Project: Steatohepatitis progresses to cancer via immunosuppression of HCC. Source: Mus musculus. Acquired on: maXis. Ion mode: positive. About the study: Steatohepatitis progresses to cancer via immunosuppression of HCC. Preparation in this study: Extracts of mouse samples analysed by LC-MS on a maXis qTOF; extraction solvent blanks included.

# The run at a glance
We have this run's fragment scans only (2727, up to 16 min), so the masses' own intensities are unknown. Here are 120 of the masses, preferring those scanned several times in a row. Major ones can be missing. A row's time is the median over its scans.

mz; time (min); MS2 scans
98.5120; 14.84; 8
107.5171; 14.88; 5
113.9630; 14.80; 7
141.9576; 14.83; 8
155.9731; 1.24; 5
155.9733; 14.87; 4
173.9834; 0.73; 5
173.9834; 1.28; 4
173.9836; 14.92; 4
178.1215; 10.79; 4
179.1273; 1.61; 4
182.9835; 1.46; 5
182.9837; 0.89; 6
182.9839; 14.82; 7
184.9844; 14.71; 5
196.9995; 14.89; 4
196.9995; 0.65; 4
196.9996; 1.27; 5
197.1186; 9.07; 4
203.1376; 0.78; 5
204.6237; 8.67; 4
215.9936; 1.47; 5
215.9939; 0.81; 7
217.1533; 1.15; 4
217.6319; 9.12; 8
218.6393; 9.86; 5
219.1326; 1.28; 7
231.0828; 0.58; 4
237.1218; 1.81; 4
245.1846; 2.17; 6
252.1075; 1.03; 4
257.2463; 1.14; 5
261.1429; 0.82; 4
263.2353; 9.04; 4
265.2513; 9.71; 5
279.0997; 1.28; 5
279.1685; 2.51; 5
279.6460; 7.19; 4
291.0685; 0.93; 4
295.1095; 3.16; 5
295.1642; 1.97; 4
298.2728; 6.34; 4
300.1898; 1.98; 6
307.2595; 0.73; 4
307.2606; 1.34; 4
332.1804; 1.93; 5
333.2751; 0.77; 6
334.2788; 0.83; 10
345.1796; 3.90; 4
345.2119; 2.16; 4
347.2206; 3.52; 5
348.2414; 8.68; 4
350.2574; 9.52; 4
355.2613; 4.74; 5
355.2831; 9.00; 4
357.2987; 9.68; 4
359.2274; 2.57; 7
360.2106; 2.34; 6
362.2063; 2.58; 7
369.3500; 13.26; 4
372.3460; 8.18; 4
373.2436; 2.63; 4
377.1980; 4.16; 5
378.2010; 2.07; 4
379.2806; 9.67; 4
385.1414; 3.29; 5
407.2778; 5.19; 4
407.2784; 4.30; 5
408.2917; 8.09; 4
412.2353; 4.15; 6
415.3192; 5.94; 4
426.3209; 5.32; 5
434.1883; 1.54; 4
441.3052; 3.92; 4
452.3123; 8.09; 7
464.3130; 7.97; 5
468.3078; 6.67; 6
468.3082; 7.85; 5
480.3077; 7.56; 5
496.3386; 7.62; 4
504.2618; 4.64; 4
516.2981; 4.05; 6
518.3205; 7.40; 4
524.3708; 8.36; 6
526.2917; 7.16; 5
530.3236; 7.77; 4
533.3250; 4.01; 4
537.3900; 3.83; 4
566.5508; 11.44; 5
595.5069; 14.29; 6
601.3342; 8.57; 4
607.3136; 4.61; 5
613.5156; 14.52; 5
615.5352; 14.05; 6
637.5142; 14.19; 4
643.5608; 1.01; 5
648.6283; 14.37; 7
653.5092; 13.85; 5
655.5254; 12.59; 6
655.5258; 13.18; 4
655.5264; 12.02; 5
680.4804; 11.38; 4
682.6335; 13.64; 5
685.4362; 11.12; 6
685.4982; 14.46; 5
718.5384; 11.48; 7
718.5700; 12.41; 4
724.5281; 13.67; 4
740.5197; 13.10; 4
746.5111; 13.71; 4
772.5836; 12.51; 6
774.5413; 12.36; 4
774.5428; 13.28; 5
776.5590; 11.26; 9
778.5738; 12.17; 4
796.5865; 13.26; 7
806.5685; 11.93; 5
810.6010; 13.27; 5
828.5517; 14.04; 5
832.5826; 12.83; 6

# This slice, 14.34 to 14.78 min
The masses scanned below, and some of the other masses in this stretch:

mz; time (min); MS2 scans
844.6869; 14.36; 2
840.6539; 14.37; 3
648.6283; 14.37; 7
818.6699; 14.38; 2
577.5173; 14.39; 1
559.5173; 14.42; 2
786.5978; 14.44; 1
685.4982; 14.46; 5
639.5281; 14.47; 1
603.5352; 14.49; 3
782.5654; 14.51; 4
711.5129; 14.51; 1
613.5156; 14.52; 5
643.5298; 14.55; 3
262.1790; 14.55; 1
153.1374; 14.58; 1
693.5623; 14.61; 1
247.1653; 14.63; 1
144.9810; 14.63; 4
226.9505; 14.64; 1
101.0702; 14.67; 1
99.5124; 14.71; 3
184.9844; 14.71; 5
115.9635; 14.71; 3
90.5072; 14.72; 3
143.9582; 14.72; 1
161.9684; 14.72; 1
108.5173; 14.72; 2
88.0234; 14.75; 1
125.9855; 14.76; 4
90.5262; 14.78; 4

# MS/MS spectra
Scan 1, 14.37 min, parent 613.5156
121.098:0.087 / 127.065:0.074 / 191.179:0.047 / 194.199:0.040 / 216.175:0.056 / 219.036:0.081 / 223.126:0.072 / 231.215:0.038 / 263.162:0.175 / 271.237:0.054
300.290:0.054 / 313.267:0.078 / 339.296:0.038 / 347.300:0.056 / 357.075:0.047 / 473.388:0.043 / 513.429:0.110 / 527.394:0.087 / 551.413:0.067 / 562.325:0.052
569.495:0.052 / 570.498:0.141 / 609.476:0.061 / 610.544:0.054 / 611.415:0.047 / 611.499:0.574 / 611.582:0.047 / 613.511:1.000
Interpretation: Tentative composition C40H69O4+. This scan alone may not settle the call.

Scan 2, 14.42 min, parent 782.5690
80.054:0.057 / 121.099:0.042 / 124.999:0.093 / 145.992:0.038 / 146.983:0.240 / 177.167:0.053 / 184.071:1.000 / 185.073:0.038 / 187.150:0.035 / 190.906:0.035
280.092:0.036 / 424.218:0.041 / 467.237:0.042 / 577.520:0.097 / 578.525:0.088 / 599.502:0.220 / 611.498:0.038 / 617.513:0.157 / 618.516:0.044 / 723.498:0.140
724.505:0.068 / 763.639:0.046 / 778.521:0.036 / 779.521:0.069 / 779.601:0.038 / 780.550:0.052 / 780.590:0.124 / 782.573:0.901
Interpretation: Precursor loses C3H9N to 723.498. No formula scored well. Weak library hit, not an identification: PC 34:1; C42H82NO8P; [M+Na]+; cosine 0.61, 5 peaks. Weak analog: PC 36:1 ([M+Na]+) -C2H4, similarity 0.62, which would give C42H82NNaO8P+.

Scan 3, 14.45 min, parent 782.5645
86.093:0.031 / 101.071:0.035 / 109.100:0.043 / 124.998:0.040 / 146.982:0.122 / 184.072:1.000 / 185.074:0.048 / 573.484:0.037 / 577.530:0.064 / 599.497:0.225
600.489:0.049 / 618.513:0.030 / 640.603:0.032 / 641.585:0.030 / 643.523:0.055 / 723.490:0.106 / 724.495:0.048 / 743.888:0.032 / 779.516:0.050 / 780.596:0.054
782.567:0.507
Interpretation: Ion formula C42H82NNaO8P+; adduct and structure open. (p = 0.97).
Assigned peaks: 109.100: C8H13+; 146.982: C4H4O4P+; 723.490: C39H73NaO8P+ (C3H9N lost); 782.567: C42H82NNaO8P+ precursor

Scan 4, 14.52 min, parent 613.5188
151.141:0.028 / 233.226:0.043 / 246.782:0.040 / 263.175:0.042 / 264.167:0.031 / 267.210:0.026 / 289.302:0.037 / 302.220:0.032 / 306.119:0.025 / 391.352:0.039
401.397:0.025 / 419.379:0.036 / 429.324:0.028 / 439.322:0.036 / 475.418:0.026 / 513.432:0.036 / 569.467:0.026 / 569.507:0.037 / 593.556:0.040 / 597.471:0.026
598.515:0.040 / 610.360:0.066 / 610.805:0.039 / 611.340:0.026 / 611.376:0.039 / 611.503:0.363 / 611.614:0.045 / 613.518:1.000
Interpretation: Tentative composition C40H69O4+. This scan alone may not settle the call.

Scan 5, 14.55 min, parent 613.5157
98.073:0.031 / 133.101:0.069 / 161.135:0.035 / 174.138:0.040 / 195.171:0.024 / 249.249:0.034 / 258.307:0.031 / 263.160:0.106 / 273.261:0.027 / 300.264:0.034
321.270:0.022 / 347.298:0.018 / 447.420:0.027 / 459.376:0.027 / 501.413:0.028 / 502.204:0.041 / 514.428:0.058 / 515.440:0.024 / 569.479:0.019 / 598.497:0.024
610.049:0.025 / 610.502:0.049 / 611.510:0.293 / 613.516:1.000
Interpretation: Tentative composition C40H69O4+. This scan alone may not settle the call.

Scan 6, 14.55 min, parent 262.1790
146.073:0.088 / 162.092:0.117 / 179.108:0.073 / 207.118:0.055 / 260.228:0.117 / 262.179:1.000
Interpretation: Tentative composition C16H24NO2+. This scan alone may not settle the call.

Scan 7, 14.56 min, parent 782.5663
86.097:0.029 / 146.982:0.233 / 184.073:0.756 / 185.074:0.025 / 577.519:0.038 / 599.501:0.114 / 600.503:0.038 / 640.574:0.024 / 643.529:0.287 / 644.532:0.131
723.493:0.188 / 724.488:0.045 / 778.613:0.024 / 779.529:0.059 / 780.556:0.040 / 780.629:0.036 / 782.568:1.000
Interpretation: Ion formula C42H82NNaO8P+; adduct and structure open. (p = 0.97).
Assigned peaks: 146.982: C2H5NaO4P+; 723.493: C39H73NaO8P+ (C3H9N lost); 724.488: C38H72NNaO8P+ (C4H10 lost); 782.568: C42H82NNaO8P+ precursor

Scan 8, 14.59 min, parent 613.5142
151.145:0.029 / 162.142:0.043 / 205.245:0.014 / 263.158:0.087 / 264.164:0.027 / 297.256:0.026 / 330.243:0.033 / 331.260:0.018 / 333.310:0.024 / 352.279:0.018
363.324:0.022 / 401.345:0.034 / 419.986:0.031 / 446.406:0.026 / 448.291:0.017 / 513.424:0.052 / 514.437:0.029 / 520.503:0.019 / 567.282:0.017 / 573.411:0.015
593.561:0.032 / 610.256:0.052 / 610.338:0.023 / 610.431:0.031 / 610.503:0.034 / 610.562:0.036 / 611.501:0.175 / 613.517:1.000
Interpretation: Tentative composition C40H69O4+. This scan alone may not settle the call.

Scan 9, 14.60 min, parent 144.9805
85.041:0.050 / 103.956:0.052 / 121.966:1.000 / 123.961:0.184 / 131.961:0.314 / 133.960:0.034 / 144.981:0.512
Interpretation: Reads as inorganic or metal-containing ion. (p = 0.80)

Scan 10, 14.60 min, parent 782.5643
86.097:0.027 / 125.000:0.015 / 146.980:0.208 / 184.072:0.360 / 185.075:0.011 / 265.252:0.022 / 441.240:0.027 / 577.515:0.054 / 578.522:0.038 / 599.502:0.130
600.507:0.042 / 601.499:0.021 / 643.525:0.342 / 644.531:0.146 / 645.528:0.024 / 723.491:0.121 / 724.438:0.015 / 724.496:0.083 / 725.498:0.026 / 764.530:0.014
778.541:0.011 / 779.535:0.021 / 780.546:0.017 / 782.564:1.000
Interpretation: Ion formula C42H82NNaO8P+; adduct and structure open. (p = 0.97). Class: Glycerophospholipids.
Assigned peaks: 265.252: C18H33O+; 723.491: C39H73NaO8P+ (C3H9N lost); 782.564: C42H82NNaO8P+ precursor

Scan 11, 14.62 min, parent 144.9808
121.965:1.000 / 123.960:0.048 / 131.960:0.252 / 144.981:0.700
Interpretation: Reads as inorganic or metal-containing ion. (p = 0.80)

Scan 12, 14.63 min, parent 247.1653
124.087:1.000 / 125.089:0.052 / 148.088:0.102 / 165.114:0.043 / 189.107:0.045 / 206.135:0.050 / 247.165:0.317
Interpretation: Ion formula C12H19N6+; adduct and structure open. This scan alone may not settle the call. (p = 0.96).
Assigned peaks: 124.087: C6H10N3+; 247.165: C12H19N6+ precursor

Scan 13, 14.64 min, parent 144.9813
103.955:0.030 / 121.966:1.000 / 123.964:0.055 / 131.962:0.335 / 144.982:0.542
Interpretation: Reads as inorganic or metal-containing ion. (p = 0.80)

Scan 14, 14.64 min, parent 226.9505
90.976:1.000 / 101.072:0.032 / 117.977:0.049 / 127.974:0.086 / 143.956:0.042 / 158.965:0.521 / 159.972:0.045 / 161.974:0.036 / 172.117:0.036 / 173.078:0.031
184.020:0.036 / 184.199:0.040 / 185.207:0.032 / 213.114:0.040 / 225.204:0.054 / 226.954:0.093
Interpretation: Reads as salt cluster ion. (p = 0.97)

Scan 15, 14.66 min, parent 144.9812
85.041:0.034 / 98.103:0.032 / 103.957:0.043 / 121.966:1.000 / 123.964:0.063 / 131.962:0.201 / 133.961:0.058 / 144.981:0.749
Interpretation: Reads as inorganic or metal-containing ion. (p = 0.80)

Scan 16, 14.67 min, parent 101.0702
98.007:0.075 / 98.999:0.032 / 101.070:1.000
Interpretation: Ion formula C4H9N2O+; adduct and structure open. This scan alone may not settle the call.

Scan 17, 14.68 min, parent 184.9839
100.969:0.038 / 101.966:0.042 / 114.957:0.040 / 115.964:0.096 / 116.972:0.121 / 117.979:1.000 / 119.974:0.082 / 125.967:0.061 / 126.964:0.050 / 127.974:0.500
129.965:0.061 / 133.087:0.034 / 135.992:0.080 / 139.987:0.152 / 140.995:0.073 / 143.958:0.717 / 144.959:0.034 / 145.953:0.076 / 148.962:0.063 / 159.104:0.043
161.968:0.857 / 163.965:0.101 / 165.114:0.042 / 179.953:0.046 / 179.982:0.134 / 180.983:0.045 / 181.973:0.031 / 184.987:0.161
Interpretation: Reads as inorganic or metal-containing ion. (p = 0.80)

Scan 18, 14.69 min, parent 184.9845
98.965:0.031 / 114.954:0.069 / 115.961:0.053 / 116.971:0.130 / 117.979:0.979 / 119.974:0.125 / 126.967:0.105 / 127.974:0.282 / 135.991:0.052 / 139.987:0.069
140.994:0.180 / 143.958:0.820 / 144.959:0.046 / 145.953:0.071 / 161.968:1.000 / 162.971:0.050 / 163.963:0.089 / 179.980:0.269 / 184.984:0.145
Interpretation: Reads as inorganic or metal-containing ion. (p = 0.80)

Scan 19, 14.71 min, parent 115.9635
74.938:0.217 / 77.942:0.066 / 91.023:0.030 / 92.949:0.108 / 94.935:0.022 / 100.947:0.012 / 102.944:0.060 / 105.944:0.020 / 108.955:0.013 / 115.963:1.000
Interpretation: Reads as inorganic or metal-containing ion. (p = 0.80)

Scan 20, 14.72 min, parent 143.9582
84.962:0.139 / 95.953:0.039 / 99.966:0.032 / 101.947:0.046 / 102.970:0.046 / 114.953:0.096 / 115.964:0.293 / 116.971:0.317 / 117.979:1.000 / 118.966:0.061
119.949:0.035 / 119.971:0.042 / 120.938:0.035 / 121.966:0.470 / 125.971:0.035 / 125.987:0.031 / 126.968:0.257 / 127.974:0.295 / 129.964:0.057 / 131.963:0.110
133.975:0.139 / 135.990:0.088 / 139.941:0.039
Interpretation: Reads as inorganic or metal-containing ion. (p = 0.80)

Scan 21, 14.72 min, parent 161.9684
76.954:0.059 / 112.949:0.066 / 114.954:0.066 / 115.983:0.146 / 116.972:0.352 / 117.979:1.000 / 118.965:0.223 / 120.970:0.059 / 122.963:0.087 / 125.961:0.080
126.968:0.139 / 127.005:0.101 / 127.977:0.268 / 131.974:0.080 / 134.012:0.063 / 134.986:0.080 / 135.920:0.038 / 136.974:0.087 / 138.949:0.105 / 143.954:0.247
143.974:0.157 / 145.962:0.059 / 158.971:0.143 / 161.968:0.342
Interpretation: Reads as inorganic or metal-containing ion. This scan alone may not settle the call. (p = 0.78)

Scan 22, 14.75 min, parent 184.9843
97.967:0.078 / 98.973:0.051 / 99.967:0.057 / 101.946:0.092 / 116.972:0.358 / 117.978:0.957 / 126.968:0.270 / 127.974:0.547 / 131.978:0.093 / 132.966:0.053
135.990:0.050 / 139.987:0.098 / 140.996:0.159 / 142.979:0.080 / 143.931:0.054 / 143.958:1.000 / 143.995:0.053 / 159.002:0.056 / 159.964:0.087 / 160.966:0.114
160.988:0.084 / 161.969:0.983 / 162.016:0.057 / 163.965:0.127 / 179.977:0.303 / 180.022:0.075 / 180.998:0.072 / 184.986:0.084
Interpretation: Reads as inorganic or metal-containing ion. (p = 0.80)

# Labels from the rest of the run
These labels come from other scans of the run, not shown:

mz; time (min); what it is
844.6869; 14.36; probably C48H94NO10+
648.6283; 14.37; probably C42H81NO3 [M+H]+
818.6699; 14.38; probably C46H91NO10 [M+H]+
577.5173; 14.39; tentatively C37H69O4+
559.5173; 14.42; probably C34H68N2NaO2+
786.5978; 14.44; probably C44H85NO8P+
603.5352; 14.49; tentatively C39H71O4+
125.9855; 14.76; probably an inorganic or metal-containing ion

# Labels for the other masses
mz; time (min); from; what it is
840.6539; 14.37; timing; probably [M+Na]+ of the molecule that gives 818.6699 (C46H91NO10)
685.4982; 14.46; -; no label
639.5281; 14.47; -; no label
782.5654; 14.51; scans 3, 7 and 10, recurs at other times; C42H82NNaO8P+ (perhaps background, or a peak's tail)
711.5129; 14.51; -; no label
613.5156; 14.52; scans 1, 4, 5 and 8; tentatively C40H69O4+
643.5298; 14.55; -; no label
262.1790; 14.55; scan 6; tentatively C16H24NO2+
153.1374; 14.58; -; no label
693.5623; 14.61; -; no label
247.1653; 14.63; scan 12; probably C12H19N6+
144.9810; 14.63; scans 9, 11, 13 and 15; probably an inorganic or metal-containing ion
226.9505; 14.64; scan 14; probably a salt cluster ion
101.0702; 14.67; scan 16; probably C4H9N2O+
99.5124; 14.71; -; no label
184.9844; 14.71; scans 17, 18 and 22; probably an inorganic or metal-containing ion
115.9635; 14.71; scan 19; probably an inorganic or metal-containing ion
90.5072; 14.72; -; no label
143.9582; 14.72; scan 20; probably an inorganic or metal-containing ion
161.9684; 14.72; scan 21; probably an inorganic or metal-containing ion
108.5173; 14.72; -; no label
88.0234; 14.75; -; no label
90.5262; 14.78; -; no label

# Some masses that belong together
- At 14.38 min, 2 masses probably come from one molecule, C46H91NO10: 818.6699 [M+H]+ and 840.6539 [M+Na]+.